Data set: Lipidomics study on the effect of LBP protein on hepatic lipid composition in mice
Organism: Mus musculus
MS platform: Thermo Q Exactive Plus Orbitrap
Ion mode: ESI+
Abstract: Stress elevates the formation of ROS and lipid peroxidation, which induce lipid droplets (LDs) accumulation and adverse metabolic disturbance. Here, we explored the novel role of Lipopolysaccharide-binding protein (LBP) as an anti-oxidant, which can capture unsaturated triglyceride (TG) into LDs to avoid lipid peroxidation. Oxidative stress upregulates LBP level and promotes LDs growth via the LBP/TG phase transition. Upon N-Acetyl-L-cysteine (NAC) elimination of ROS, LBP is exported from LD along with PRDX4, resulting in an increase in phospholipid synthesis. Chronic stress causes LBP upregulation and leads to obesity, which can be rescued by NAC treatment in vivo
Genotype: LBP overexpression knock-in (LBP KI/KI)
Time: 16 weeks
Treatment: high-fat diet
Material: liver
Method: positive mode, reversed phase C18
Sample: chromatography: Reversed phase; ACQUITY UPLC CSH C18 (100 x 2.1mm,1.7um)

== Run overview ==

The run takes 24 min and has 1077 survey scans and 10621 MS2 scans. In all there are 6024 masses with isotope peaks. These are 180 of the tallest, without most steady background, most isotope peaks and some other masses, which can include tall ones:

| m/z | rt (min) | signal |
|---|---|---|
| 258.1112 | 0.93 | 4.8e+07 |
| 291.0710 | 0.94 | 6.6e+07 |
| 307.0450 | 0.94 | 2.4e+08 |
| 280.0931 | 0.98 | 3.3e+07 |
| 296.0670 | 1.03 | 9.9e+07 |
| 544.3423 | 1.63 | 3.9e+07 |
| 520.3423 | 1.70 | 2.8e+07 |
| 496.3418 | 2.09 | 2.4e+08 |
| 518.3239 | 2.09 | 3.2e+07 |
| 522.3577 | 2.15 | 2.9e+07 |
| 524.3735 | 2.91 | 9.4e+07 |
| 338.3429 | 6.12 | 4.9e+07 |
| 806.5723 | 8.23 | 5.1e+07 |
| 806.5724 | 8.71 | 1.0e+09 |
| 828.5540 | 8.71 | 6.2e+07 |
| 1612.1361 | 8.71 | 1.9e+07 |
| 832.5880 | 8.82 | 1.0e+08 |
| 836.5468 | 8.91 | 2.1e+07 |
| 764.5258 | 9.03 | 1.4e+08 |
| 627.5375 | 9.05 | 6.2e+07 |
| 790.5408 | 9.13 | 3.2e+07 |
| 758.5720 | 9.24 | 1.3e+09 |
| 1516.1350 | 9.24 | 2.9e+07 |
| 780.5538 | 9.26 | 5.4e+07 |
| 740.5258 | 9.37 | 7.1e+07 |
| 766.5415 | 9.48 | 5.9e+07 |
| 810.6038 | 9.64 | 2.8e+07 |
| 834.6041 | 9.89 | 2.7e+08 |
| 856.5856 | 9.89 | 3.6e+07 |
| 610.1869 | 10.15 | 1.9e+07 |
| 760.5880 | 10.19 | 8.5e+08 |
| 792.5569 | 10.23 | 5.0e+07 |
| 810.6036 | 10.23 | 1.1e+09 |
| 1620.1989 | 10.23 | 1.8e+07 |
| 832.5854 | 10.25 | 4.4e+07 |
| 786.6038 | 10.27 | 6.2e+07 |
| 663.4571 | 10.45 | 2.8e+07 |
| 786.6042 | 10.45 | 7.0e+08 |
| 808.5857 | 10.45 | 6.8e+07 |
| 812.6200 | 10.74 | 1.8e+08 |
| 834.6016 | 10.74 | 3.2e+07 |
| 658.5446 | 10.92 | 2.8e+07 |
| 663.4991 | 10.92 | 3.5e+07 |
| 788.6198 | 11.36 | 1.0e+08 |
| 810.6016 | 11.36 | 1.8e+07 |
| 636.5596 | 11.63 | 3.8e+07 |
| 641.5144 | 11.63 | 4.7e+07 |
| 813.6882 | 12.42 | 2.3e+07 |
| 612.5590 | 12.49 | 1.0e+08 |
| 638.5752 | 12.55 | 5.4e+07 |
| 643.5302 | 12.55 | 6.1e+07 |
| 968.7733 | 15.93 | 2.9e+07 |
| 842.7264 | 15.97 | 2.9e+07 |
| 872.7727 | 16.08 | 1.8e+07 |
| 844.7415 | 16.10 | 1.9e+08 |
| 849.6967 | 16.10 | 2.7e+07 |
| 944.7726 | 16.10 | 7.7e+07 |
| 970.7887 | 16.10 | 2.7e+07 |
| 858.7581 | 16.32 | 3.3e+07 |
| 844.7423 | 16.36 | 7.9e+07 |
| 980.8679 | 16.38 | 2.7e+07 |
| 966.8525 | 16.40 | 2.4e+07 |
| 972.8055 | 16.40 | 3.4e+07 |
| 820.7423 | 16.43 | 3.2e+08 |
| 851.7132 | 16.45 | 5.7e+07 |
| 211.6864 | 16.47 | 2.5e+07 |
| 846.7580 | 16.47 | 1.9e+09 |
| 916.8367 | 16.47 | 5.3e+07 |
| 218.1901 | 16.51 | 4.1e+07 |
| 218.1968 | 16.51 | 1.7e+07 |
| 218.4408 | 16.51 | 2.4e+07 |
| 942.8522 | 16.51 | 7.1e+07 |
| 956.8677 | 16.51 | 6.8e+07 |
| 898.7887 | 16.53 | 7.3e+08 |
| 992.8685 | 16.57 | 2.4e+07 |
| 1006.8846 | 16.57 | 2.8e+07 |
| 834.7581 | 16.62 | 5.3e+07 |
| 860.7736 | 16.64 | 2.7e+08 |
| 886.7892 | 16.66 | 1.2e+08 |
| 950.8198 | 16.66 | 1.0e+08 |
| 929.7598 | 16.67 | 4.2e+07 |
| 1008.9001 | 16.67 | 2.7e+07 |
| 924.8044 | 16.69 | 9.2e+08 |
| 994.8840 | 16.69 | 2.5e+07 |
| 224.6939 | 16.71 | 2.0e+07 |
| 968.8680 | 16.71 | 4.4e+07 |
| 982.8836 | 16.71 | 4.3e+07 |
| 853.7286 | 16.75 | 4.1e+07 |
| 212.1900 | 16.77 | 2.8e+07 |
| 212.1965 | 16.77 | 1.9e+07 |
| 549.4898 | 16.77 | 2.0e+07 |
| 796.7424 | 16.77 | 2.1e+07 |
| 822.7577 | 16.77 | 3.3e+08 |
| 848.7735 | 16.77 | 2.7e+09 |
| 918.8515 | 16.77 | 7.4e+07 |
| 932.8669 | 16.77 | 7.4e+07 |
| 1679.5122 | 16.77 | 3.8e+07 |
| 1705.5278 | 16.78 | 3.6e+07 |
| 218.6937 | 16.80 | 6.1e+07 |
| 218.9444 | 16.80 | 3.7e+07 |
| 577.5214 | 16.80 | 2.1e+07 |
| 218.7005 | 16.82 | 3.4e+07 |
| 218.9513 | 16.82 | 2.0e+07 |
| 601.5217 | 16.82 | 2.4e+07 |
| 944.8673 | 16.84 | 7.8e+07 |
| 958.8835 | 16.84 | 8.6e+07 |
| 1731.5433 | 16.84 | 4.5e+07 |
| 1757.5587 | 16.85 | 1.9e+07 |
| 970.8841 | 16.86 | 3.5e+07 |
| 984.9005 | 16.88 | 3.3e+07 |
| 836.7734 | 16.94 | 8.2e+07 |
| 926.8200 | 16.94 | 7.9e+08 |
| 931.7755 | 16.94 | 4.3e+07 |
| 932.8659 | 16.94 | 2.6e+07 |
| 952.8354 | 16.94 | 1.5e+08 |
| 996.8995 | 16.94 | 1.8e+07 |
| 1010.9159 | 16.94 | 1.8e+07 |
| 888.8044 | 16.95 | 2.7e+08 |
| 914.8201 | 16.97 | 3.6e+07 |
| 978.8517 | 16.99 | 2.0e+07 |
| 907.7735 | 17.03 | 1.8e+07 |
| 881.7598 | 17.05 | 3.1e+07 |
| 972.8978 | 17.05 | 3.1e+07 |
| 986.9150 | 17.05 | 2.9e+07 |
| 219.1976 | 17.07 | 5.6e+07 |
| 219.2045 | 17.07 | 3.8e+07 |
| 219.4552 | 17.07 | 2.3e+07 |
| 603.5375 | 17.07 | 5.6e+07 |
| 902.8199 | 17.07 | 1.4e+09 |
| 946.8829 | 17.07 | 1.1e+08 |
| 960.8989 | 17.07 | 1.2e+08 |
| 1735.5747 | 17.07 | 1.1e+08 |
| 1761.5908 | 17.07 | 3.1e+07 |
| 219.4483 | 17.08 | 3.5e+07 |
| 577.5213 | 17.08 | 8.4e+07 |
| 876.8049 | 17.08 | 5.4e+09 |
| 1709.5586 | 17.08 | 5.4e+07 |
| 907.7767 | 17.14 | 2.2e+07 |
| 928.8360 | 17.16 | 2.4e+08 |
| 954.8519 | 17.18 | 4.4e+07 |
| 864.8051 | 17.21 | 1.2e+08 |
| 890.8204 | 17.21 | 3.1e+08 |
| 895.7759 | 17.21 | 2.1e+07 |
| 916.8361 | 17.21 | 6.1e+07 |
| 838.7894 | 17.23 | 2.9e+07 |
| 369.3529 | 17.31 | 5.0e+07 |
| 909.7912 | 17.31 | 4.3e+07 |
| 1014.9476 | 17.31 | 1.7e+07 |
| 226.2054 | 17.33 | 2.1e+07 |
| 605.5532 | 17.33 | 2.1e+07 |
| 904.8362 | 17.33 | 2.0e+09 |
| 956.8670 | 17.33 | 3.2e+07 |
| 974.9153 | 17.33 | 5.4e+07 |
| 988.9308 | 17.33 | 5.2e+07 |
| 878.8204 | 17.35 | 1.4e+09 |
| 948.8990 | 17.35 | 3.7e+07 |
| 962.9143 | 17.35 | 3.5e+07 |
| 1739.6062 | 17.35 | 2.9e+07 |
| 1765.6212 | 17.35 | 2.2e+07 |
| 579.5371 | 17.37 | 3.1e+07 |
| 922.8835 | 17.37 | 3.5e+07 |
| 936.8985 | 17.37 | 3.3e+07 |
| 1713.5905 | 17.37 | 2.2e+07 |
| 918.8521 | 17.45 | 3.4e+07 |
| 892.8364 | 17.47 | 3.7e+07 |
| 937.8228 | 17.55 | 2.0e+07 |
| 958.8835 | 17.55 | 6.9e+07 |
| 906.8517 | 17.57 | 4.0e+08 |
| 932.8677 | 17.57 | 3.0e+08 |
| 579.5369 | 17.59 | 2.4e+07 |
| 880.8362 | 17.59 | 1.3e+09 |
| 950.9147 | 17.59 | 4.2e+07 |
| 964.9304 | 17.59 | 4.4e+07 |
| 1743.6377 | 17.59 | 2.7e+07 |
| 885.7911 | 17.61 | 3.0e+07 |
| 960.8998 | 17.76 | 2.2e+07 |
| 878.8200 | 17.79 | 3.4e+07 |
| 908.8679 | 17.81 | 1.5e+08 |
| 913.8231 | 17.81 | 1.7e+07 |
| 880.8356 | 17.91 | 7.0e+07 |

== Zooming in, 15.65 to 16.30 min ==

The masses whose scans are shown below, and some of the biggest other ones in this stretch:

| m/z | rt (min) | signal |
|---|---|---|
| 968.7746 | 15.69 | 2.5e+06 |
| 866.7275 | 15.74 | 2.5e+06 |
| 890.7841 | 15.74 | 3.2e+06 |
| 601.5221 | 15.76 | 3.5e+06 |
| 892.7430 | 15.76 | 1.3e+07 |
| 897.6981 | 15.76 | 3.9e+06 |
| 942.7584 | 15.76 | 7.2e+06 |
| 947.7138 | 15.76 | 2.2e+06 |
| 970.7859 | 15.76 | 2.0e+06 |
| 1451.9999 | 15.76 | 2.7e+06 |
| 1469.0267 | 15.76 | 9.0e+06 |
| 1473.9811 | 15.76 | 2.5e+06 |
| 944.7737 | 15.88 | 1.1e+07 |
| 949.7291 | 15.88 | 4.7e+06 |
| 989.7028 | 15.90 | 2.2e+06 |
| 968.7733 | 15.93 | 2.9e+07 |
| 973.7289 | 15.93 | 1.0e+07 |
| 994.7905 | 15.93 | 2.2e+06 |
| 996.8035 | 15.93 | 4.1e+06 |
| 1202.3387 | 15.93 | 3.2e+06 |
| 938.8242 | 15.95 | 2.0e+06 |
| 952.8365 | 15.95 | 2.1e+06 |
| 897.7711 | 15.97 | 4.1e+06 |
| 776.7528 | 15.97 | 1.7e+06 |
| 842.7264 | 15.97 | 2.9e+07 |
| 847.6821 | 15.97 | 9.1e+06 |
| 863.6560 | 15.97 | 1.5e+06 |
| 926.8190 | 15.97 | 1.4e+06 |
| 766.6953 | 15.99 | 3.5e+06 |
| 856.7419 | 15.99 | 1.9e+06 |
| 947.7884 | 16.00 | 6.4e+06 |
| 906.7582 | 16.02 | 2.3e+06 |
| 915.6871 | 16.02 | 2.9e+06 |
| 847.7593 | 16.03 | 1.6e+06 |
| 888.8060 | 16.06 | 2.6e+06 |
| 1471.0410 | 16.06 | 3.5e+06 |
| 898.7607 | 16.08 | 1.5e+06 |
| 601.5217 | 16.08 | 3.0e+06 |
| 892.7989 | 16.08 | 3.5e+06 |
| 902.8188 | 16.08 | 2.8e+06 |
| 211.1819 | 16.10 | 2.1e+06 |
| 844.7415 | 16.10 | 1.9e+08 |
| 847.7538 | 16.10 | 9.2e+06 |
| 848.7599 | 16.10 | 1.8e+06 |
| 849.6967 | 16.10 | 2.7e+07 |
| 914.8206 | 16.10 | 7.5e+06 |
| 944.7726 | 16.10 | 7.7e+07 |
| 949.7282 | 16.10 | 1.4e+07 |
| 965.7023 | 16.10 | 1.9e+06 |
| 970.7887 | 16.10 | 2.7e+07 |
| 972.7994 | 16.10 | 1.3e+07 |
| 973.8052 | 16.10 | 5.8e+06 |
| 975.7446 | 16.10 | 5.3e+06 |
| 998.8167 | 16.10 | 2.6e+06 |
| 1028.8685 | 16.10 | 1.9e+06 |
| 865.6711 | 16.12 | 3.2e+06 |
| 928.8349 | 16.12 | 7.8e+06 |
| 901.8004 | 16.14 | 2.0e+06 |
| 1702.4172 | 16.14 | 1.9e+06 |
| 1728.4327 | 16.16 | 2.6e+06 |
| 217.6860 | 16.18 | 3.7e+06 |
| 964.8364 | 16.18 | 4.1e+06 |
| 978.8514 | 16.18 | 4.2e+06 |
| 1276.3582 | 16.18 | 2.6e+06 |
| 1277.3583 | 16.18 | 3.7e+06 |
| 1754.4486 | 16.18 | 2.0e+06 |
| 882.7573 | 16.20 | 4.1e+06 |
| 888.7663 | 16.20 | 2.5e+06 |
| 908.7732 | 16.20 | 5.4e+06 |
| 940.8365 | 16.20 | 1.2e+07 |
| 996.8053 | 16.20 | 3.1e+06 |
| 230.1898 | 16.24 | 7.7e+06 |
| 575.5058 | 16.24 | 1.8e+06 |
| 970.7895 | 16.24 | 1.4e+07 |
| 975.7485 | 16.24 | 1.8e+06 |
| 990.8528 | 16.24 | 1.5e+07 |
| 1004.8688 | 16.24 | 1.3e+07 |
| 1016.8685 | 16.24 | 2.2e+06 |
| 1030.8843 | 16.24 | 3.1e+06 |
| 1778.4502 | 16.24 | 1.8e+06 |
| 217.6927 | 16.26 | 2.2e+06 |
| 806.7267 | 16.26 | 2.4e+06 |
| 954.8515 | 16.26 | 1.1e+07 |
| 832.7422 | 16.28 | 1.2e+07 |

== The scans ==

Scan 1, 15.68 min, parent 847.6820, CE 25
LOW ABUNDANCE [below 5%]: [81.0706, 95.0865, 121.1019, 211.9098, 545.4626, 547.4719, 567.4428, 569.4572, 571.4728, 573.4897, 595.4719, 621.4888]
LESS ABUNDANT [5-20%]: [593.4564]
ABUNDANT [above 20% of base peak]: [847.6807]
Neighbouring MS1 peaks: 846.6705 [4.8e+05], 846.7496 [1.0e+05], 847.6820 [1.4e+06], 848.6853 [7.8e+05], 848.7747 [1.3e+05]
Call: Ion formula C53H92NaO6+; adduct and structure open. Likely class: Glycerolipids.
Fragment ions:
  81.0706 C6H9+
  95.0865 C7H11+
  545.4626 C35H61O4+
  567.4428 C35H60NaO4+
  569.4572 C35H62NaO4+
  571.4728 C35H64NaO4+
  573.4897 C35H66NaO4+
  621.4888 C39H66NaO4+
  847.6807 C53H92NaO6+ precursor

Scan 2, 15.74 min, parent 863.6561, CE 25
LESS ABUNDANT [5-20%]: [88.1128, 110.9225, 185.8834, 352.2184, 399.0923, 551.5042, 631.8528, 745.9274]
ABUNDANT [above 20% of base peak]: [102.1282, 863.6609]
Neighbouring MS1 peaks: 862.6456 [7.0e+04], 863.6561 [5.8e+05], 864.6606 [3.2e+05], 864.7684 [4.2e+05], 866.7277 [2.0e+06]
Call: Appears at about the same time as scan 1, and together they fit one molecule, C53H92O6, as [M+Na]+ there and [M+K]+ here. So this ion is probably C53H92KO6+.

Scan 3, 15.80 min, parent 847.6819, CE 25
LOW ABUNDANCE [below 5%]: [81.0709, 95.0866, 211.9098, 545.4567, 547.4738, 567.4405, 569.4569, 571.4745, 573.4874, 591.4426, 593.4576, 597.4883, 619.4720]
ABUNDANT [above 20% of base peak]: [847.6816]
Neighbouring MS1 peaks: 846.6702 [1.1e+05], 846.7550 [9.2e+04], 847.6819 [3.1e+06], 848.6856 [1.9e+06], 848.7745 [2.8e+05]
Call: Ion C53H92NaO6+, likely [M+Na]+ of C53H92O6; structure open. Likely class: Glycerolipids.
Fragment ions:
  81.0709 C6H9+
  95.0866 C7H11+
  545.4567 C33H62NaO4+
  547.4738 C33H64NaO4+
  569.4569 C35H62NaO4+
  571.4745 C35H64NaO4+
  591.4426 C37H60NaO4+
  593.4576 C37H62NaO4+
  597.4883 C37H66NaO4+
  847.6816 C53H92NaO6+ precursor

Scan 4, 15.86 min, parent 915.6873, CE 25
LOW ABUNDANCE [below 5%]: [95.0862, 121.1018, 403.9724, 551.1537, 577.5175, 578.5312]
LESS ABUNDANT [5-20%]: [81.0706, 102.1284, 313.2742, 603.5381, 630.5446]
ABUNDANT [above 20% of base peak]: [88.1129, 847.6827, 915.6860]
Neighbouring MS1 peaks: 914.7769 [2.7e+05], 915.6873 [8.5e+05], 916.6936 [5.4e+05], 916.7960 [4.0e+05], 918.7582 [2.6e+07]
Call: Low-mass fragments fit 102.1284 C6H16N+, 95.0862 C7H11+, 88.1129 C5H14N+, 81.0706 C6H9+. Formula: undetermined. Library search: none.

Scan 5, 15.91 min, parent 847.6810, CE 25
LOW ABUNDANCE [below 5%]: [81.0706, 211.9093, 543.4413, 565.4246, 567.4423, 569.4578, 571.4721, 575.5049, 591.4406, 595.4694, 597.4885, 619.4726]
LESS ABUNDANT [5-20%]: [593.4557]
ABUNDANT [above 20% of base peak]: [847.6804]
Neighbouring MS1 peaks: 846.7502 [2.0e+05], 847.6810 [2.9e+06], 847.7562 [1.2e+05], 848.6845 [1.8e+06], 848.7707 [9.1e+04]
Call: Low-mass fragments fit 81.0706 C6H9+. Formula: undetermined. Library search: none.

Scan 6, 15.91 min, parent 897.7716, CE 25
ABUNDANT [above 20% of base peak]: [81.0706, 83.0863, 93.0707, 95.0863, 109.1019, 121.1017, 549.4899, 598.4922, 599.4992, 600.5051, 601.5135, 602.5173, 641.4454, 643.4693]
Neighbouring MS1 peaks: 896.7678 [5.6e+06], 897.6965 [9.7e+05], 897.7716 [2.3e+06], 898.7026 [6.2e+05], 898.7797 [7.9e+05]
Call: Low-mass fragments fit 109.1019 C8H13+, 95.0863 C7H11+, 93.0707 C7H9+, 83.0863 C6H11+, 81.0706 C6H9+. Formula: undetermined. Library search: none.

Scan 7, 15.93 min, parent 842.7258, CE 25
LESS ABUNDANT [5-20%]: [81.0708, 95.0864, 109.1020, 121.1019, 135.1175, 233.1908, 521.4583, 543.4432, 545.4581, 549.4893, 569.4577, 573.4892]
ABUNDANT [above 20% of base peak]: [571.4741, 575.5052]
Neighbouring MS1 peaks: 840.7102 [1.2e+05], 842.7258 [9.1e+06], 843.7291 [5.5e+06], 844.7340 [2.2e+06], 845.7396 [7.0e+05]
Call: Comes out with scan 3, and the two masses fit one molecule, C53H92O6, as [M+Na]+ there and [M+NH4]+ here. Level 3: TG 50:5 | C53H92O6 | [M+NH4]+.
Fragment ions:
  81.0708 C6H9+
  95.0864 C7H11+
  109.1020 C8H13+
  135.1175 C10H15+
  543.4432 C35H59O4+

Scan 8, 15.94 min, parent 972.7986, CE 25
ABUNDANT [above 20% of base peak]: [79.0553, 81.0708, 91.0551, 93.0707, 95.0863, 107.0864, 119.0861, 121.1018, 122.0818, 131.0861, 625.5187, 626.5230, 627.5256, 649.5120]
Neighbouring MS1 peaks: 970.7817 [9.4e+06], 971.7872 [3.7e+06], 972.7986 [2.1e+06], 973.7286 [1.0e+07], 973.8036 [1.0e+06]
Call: Ion formula C63H104NO6+; adduct and structure open. Likely class: Glycerolipids. The selected precursor is its M+2 isotope peak.

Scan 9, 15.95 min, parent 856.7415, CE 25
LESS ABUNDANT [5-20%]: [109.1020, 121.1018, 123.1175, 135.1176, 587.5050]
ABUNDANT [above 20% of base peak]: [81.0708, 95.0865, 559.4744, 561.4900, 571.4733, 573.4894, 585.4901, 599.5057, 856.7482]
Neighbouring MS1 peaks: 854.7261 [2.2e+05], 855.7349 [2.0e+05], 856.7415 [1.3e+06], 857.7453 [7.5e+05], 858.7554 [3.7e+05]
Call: Level 3: TG 51:5 | C54H94O6 | [M+NH4]+.
Fragment ions:
  81.0708 C6H9+
  95.0865 C7H11+
  109.1020 C8H13+
  123.1175 C9H15+
  135.1176 C10H15+
  856.7482 C54H98NO6+ precursor

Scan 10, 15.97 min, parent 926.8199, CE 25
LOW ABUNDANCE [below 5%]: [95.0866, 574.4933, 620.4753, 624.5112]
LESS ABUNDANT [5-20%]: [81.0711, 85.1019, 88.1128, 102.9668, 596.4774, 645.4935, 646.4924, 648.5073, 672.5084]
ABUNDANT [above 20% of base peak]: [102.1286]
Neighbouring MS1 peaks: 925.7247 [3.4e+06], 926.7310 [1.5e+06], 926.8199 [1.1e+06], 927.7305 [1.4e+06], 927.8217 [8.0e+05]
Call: Tentative composition C59H108NO6+. Likely class: Glycerolipids. A better scan would help confirm this. The spectrum may be mixed.
Fragment ions:
  81.0711 C6H9+
  85.1019 C6H13+
  95.0866 C7H11+

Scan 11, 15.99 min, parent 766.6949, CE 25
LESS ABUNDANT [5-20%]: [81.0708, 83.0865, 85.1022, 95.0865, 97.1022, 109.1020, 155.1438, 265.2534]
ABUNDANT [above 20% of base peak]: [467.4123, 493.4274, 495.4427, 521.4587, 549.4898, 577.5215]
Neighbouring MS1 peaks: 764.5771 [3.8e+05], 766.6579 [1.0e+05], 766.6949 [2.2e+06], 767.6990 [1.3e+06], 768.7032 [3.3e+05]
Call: [M+NH4]+ of TG 44:1, C47H88O6 (rule-based lipid annotation).
Fragment ions:
  81.0708 C6H9+
  83.0865 C6H11+
  85.1022 C6H13+
  95.0865 C7H11+
  97.1022 C7H13+
  109.1020 C8H13+
  155.1438 C10H19O+
  467.4123 C29H55O4+
  493.4274 C31H57O4+

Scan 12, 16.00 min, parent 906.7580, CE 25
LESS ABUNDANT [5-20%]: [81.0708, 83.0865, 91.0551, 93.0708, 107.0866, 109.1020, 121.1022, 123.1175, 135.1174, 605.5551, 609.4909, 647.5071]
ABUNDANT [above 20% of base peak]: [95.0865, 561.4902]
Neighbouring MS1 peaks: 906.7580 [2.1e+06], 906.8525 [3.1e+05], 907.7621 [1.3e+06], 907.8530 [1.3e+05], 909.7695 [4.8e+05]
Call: Level 3: TG 55:8 | C58H96O6 | [M+NH4]+. Sum composition; the individual chains are not resolved.
Fragment ions:
  81.0708 C6H9+
  83.0865 C6H11+
  91.0551 C7H7+
  93.0708 C7H9+
  95.0865 C7H11+
  107.0866 C8H11+
  109.1020 C8H13+
  123.1175 C9H15+
  135.1174 C10H15+
  605.5551 C39H73O4+
  609.4909 C40H65O4+
  647.5071 C43H67O4+

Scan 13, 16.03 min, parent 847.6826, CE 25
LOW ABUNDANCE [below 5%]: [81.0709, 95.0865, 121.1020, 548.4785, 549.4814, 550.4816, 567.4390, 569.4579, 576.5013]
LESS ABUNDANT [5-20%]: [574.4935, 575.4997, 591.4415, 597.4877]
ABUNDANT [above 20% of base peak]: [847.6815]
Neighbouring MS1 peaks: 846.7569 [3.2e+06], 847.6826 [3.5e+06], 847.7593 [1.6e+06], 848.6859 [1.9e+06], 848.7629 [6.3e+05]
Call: Comes out with scan 7, and the two masses fit one molecule, C53H92O6, as [M+NH4]+ there and [M+Na]+ here. That would make the ion C53H92NaO6+.

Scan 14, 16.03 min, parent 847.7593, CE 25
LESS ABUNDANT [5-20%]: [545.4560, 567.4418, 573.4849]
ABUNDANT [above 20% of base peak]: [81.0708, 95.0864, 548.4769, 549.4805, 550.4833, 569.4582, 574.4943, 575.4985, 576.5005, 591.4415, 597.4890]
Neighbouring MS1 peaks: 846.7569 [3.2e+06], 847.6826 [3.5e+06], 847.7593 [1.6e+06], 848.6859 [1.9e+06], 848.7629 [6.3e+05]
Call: Ion formula C53H100NO6+; adduct and structure open. The selected precursor is its M+1 isotope peak. The spectrum may be mixed.

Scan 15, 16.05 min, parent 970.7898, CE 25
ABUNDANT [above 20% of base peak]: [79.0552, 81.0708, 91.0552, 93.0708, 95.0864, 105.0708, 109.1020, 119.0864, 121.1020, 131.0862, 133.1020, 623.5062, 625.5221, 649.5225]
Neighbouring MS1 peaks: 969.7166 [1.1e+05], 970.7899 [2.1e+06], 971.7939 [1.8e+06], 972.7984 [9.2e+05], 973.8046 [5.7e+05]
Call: Ion C63H104NO6+, likely [M+NH4]+ of C63H100O6; structure open. Likely class: Glycerolipids.
Fragment ions:
  79.0552 C6H7+
  81.0708 C6H9+
  91.0552 C7H7+
  93.0708 C7H9+
  95.0864 C7H11+
  105.0708 C8H9+
  109.1020 C8H13+
  119.0864 C9H11+
  131.0862 C10H11+
  133.1020 C10H13+
  623.5062 C41H67O4+
  625.5221 C41H69O4+
  649.5225 C43H69O4+

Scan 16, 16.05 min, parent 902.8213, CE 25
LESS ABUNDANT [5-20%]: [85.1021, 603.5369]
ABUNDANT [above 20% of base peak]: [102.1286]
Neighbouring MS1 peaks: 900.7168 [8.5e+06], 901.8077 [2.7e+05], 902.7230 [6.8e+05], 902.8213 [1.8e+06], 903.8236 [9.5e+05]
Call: Ion formula C57H108NO6+; adduct and structure open. Likely class: Glycerolipids.
Fragment ions:
  85.1021 C6H13+

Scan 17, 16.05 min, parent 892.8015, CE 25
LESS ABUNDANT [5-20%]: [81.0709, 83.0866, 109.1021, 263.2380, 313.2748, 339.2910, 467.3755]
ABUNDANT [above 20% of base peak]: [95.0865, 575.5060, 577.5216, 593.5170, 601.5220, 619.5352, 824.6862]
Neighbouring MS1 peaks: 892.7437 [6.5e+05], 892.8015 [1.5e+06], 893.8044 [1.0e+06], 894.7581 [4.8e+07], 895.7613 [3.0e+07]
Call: Ion formula C55H106NO7+; adduct and structure open. Likely class: Glycerolipids.
Fragment ions:
  81.0709 C6H9+
  83.0866 C6H11+
  95.0865 C7H11+
  109.1021 C8H13+
  339.2910 C21H39O3+
  467.3755 C28H51O5+
  575.5060 C37H67O4+
  577.5216 C37H69O4+
  593.5170 C37H69O5+
  619.5352 C39H71O5+

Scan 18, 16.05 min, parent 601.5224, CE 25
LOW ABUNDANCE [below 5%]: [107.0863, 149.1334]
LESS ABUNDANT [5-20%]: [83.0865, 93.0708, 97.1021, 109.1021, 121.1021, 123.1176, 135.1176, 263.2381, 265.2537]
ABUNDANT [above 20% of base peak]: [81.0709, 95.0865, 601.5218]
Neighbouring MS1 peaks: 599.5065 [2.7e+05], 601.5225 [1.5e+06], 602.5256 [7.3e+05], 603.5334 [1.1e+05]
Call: Ion C39H69O4+, likely [M+H-H2O]+ of C39H70O5; structure open. Likely class: Glycerolipids.
Fragment ions:
  81.0709 C6H9+
  83.0865 C6H11+
  93.0708 C7H9+
  95.0865 C7H11+
  97.1021 C7H13+
  107.0863 C8H11+
  109.1021 C8H13+
  123.1176 C9H15+
  135.1176 C10H15+
  149.1334 C11H17+
  263.2381 C18H31O+
  601.5218 C39H69O4+ precursor

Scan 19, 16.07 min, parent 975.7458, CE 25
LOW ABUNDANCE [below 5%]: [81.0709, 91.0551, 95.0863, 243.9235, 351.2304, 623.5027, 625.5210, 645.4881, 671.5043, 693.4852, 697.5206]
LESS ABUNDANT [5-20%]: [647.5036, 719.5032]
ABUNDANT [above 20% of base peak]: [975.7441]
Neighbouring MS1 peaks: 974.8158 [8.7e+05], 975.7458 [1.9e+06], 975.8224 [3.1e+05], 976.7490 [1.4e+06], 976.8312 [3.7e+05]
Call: Appears at about the same time as scan 15, and together they fit one molecule, C63H100O6, as [M+NH4]+ there and [M+Na]+ here. So this ion is probably C63H100NaO6+.

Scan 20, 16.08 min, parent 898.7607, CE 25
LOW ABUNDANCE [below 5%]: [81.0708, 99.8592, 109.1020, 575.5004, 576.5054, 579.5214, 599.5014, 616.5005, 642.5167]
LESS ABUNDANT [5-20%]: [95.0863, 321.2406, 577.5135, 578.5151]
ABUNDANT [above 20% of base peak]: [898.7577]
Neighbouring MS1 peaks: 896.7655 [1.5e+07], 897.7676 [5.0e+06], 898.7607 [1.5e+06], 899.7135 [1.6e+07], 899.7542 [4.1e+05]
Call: Tentative composition C55H102NaO7+. The selected precursor is its M+1 isotope peak.

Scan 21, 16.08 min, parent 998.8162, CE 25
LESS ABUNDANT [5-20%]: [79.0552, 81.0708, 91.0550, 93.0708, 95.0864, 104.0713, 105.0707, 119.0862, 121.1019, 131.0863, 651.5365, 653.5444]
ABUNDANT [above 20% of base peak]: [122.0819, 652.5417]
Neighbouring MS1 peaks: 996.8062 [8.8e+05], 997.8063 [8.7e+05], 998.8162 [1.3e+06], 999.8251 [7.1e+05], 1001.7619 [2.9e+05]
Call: Tentative composition C65H106NO6+. Likely class: Glycerolipids. The selected precursor is its M+2 isotope peak.

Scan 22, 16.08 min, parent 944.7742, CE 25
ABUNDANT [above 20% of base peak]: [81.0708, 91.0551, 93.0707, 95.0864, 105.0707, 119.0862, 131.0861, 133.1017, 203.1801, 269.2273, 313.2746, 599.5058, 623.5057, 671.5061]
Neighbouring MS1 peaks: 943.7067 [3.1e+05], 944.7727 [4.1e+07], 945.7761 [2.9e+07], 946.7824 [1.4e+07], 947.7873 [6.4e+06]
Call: Lipid: TG 58:10 (C61H98O6, [M+NH4]+).
Fragment ions:
  81.0708 C6H9+
  91.0551 C7H7+
  93.0707 C7H9+
  95.0864 C7H11+
  105.0707 C8H9+
  119.0862 C9H11+
  131.0861 C10H11+
  133.1017 C10H13+
  203.1801 C15H23+

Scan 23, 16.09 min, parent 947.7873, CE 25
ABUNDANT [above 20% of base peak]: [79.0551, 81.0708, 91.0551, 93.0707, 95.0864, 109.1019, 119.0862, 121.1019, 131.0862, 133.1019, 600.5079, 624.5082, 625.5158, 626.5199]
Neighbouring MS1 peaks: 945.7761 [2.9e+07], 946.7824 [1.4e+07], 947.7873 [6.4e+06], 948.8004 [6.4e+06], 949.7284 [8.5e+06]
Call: Ion C60H103N2O6+; neutral C60H99NO6, RDBE 12; structure open.
Fragment ions:
  79.0551 C6H7+
  81.0708 C6H9+
  91.0551 C7H7+
  93.0707 C7H9+
  95.0864 C7H11+
  109.1019 C8H13+
  119.0862 C9H11+
  131.0862 C10H11+
  133.1019 C10H13+
  600.5079 C41H64N2O+•
  626.5199 C40H68NO4+

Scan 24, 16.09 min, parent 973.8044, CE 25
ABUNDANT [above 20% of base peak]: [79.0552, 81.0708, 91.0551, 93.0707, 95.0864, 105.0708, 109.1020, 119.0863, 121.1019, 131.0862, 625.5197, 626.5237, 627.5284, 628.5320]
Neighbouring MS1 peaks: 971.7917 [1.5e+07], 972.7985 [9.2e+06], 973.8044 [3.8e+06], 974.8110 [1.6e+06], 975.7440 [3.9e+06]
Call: Ion formula C63H106NO6+; adduct and structure open. Likely class: Glycerolipids. The selected precursor is its M+1 isotope peak.

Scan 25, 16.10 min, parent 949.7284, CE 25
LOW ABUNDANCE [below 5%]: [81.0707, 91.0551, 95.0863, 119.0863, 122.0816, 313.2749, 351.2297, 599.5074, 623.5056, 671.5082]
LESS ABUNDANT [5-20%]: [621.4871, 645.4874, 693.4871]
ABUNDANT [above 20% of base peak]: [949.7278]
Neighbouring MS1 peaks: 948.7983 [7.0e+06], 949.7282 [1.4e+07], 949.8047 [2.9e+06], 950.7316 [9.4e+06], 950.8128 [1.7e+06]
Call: Appears at about the same time as scan 22, and together they fit one molecule, C61H98O6, as [M+NH4]+ there and [M+Na]+ here. The ion is then C61H98NaO6+.

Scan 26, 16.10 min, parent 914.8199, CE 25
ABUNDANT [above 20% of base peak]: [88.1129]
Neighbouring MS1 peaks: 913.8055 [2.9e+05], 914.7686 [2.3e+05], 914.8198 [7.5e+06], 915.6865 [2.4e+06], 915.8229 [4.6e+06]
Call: Tentative composition C58H108NO6+.
Fragment ions:
  88.1129 C5H14N+

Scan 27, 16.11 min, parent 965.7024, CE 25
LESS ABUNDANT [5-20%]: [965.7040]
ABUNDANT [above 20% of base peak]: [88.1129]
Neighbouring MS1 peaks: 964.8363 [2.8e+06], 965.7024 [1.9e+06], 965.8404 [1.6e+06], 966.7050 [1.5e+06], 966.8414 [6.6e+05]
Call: Comes out with scan 22, and the two masses fit one molecule, C61H98O6, as [M+NH4]+ there and [M+K]+ here. The ion is then C61H98KO6+.

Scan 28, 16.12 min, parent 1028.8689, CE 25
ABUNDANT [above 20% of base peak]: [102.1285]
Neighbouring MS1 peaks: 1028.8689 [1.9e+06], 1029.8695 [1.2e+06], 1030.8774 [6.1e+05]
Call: Tentative composition C65H115NNaO6+. Another ion of the same compound would help confirm this.
Fragment ions:
  102.1285 C6H16N+

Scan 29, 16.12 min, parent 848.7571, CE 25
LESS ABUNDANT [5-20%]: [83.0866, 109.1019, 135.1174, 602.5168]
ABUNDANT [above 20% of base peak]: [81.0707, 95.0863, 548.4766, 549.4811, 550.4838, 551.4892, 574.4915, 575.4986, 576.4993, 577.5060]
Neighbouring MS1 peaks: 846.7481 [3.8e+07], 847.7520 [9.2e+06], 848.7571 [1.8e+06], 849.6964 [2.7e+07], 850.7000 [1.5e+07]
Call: Low-mass fragments fit 135.1174 C10H15+, 109.1019 C8H13+, 95.0863 C7H11+, 83.0866 C6H11+, 81.0707 C6H9+. Formula: undetermined. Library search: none.

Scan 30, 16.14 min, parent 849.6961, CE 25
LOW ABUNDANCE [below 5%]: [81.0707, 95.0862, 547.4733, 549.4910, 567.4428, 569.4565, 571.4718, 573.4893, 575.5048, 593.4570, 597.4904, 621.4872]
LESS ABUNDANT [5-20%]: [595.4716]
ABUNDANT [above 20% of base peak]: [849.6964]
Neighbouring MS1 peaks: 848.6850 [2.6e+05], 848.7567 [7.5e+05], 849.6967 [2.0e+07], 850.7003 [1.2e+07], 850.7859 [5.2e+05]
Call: Ion formula C53H94NaO6+; adduct and structure open. Likely class: Glycerolipids.
Fragment ions:
  81.0707 C6H9+
  95.0862 C7H11+
  547.4733 C33H64NaO4+
  567.4428 C35H60NaO4+
  569.4565 C35H62NaO4+
  573.4893 C35H66NaO4+
  575.5048 C35H68NaO4+
  593.4570 C37H62NaO4+
  849.6964 C53H94NaO6+ precursor

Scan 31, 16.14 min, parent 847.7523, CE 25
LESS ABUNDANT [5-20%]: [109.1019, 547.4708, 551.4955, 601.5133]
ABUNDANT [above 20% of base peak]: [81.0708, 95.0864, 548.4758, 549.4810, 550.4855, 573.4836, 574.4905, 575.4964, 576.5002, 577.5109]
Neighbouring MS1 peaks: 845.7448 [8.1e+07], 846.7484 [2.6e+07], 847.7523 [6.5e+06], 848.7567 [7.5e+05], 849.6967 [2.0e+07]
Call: Tentative composition C52H99N2O6+. Another ion of the same compound would help confirm this.
Fragment ions:
  81.0708 C6H9+
  95.0864 C7H11+
  109.1019 C8H13+
  547.4708 C30H63N2O6+
  549.4810 C34H63NO4+•
  550.4855 C34H64NO4+
  575.4964 C36H65NO4+•
  577.5109 C36H67NO4+•
  601.5133 C38H67NO4+•

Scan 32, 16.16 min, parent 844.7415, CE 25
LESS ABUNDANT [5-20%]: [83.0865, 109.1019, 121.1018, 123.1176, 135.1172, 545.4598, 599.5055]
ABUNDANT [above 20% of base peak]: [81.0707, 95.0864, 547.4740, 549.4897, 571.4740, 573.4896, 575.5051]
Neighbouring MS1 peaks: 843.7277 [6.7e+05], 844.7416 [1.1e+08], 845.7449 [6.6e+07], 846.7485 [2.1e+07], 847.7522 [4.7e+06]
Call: Elutes with scan 30, and together they fit one molecule, C53H94O6, as [M+Na]+ there and [M+NH4]+ here. [M+NH4]+ of TG 50:4, C53H94O6 (rule-based lipid annotation). Only the total of carbons and double bonds is known.
Fragment ions:
  81.0707 C6H9+
  83.0865 C6H11+
  95.0864 C7H11+
  109.1019 C8H13+
  123.1176 C9H15+
  135.1172 C10H15+
  545.4598 C35H61O4+

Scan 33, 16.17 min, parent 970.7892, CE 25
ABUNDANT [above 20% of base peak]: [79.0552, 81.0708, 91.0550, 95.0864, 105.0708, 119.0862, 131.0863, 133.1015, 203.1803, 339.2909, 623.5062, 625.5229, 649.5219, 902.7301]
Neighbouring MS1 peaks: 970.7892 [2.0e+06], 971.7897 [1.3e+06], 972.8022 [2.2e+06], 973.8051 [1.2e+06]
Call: Ion formula C63H104NO6+; adduct and structure open. Likely class: Glycerolipids.
Fragment ions:
  79.0552 C6H7+
  81.0708 C6H9+
  91.0550 C7H7+
  95.0864 C7H11+
  105.0708 C8H9+
  119.0862 C9H11+
  131.0863 C10H11+
  133.1015 C10H13+
  203.1803 C15H23+
  339.2909 C21H39O3+
  623.5062 C41H67O4+
  625.5229 C41H69O4+
  649.5219 C43H69O4+
  902.7301 C58H96NO6+

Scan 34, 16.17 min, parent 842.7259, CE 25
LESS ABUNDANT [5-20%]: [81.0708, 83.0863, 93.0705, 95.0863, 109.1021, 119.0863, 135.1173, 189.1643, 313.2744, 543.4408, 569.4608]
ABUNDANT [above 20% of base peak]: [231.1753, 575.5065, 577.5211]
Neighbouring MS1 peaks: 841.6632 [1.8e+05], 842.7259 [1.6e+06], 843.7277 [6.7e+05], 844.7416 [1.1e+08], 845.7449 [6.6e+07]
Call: This mass peaks at the same time as that of scan 3, and the two masses fit one molecule, C53H92O6, as [M+Na]+ there and [M+NH4]+ here. That would make the ion C53H96NO6+.
Fragment ions:
  81.0708 C6H9+
  83.0863 C6H11+
  93.0705 C7H9+
  95.0863 C7H11+
  109.1021 C8H13+
  119.0863 C9H11+
  135.1173 C10H15+
  231.1753 C16H23O+
  569.4608 C37H61O4+
  575.5065 C37H67O4+

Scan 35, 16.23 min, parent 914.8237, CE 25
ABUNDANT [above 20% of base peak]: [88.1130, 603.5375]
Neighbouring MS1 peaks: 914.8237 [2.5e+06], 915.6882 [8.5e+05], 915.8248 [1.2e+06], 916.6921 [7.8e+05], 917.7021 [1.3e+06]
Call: Ion formula C58H108NO6+; adduct and structure open.
Fragment ions:
  603.5375 C39H71O4+

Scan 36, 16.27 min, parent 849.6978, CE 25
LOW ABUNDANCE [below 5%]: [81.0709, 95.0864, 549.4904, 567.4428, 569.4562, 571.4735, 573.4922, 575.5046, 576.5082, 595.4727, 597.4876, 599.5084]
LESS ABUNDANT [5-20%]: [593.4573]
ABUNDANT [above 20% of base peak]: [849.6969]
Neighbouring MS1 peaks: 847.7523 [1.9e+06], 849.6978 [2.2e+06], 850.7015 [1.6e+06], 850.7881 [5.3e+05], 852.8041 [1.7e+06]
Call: Comes out with scan 32, and together they fit one molecule, C53H94O6, as [M+NH4]+ there and [M+Na]+ here. So this ion is probably C53H94NaO6+.
Fragment ions:
  81.0709 C6H9+
  95.0864 C7H11+
  567.4428 C35H60NaO4+
  571.4735 C35H64NaO4+
  575.5046 C35H68NaO4+
  593.4573 C37H62NaO4+
  595.4727 C37H64NaO4+
  599.5084 C39H67O4+
  849.6969 C53H94NaO6+ precursor

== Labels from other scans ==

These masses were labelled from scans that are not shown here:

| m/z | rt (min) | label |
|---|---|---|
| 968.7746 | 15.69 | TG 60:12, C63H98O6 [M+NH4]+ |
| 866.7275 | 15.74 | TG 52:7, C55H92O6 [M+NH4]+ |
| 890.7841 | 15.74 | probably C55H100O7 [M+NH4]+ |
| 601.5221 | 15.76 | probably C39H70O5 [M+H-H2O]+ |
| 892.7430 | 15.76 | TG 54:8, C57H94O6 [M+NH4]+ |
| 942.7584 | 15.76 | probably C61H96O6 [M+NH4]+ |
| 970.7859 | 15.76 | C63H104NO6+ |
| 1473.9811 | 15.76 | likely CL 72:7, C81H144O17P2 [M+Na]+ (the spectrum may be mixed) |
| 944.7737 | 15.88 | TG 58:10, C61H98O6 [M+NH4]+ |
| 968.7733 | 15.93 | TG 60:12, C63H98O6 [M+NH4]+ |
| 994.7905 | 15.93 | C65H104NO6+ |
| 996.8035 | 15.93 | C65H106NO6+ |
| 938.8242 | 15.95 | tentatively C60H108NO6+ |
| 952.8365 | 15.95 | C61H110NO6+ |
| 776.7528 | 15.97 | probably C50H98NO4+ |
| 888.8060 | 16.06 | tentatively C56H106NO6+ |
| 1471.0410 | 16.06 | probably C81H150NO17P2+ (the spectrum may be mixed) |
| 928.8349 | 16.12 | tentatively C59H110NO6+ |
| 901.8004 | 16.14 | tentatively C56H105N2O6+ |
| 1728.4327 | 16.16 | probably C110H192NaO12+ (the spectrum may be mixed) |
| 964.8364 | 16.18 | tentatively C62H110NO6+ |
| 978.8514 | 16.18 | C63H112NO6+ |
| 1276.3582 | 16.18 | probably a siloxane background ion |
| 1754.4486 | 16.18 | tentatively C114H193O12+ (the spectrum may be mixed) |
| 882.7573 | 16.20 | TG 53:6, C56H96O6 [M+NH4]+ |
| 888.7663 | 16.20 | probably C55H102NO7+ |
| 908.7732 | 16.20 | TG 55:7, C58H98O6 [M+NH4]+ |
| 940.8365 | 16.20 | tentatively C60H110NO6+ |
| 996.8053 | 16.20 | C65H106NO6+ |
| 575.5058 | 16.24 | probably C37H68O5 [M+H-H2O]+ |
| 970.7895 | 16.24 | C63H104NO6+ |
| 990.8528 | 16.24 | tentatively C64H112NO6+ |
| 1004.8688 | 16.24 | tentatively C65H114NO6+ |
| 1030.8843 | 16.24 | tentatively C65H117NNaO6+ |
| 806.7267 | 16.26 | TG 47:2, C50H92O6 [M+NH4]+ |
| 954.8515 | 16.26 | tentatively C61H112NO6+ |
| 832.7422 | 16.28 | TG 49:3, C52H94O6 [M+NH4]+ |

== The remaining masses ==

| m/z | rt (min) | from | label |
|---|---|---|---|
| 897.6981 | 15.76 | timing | probably [M+Na]+ of the molecule that gives 892.7430 (TG 54:8) |
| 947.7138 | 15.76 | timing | probably [M+Na]+ of the molecule that gives 942.7584 (C61H96O6) |
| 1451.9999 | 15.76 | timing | probably [M+H]+ of the molecule that gives 1473.9811 (likely CL 72:7) |
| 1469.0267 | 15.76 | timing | probably [M+NH4]+ of the molecule that gives 1473.9811 (likely CL 72:7) |
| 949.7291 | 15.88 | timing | probably [M+Na]+ of the molecule that gives 944.7737 (TG 58:10) |
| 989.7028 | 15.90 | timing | probably [M+K]+ of the molecule that gives 968.7733 (TG 60:12) |
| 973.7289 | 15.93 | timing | probably [M+Na]+ of the molecule that gives 968.7733 (TG 60:12) |
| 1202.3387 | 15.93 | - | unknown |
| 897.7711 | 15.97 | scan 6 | unknown |
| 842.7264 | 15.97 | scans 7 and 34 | TG 50:5, C53H92O6 [M+NH4]+ |
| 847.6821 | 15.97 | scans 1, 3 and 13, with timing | probably [M+Na]+ of the molecule that gives 842.7264 (TG 50:5) |
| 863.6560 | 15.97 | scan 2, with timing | probably [M+K]+ of the molecule that gives 842.7264 (TG 50:5) |
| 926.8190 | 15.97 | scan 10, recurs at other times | tentatively C59H108NO6+ (the spectrum may be mixed) (perhaps background, or a peak's tail) |
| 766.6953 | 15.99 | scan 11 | TG 44:1, C47H88O6 [M+NH4]+ |
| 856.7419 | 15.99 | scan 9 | TG 51:5, C54H94O6 [M+NH4]+ |
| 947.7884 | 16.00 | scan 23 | C60H103N2O6+ |
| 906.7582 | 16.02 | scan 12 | TG 55:8, C58H96O6 [M+NH4]+ |
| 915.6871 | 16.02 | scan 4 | unknown |
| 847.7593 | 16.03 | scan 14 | perhaps an isotope peak of C53H100NO6+ |
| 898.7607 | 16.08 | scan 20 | perhaps an isotope peak of C55H102NaO7+ |
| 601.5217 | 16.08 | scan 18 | probably C39H70O5 [M+H-H2O]+ |
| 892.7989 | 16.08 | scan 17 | C55H106NO7+ |
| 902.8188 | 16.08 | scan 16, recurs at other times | C57H108NO6+ (perhaps background, or a peak's tail) |
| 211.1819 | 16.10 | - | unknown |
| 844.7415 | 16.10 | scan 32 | TG 50:4, C53H94O6 [M+NH4]+ |
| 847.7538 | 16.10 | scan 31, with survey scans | probably an isotope peak of 844.7415, and not the ion that its scan alone suggests |
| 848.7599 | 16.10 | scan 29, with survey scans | probably an isotope peak of 844.7415 |
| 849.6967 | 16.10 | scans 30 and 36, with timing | probably [M+Na]+ of the molecule that gives 844.7415 (TG 50:4) |
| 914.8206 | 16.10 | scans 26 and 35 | tentatively C58H108NO6+ |
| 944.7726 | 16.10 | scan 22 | TG 58:10, C61H98O6 [M+NH4]+ |
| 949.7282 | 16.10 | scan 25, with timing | probably [M+Na]+ of the molecule that gives 944.7726 (TG 58:10) |
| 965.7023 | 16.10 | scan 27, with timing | probably [M+K]+ of the molecule that gives 944.7726 (TG 58:10) |
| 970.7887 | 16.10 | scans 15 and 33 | probably C63H100O6 [M+NH4]+ |
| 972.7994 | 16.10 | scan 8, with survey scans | probably an isotope peak of 970.7887 |
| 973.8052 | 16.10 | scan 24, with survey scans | probably an isotope peak of 970.7887 |
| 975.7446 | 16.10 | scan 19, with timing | probably [M+Na]+ of the molecule that gives 970.7887 (C63H100O6) |
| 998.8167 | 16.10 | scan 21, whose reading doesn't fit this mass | unknown |
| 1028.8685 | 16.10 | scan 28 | tentatively C65H115NNaO6+ |
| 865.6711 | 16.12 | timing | probably [M+K]+ of the molecule that gives 844.7415 (TG 50:4) |
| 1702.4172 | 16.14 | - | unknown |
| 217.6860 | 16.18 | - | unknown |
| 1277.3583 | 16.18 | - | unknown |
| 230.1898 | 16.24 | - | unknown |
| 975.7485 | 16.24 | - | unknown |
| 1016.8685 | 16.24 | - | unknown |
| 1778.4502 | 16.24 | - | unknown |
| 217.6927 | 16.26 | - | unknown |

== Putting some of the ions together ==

- At 15.76 min, 2 masses probably come from one molecule, TG 54:8 (C57H94O6): 892.7430 [M+NH4]+ and 897.6981 [M+Na]+.
- At 15.76 min, 3 masses probably come from one molecule, likely CL 72:7 (C81H144O17P2): 1473.9811 [M+Na]+, 1451.9999 [M+H]+ and 1469.0267 [M+NH4]+.
- At 15.76 min, 2 masses probably come from one molecule, C61H96O6: 942.7584 [M+NH4]+ and 947.7138 [M+Na]+.
- At 15.88 min, 2 masses probably come from one molecule, TG 58:10 (C61H98O6): 944.7737 [M+NH4]+ and 949.7291 [M+Na]+.
- At 15.93 min, 3 masses probably come from one molecule, TG 60:12 (C63H98O6): 968.7733 [M+NH4]+, 973.7289 [M+Na]+ and 989.7028 [M+K]+.
- At 15.97 min, 3 masses probably come from one molecule, TG 50:5 (C53H92O6): 842.7264 [M+NH4]+, 847.6821 [M+Na]+ and 863.6560 [M+K]+.
- At 16.10 min, 3 masses probably come from one molecule, TG 50:4 (C53H94O6): 844.7415 [M+NH4]+, 849.6967 [M+Na]+ and 865.6711 [M+K]+.
- At 16.10 min, 3 masses probably come from one molecule, TG 58:10 (C61H98O6): 944.7726 [M+NH4]+, 949.7282 [M+Na]+ and 965.7023 [M+K]+.
- At 16.10 min, 2 masses probably come from one molecule, C63H100O6: 970.7887 [M+NH4]+ and 975.7446 [M+Na]+.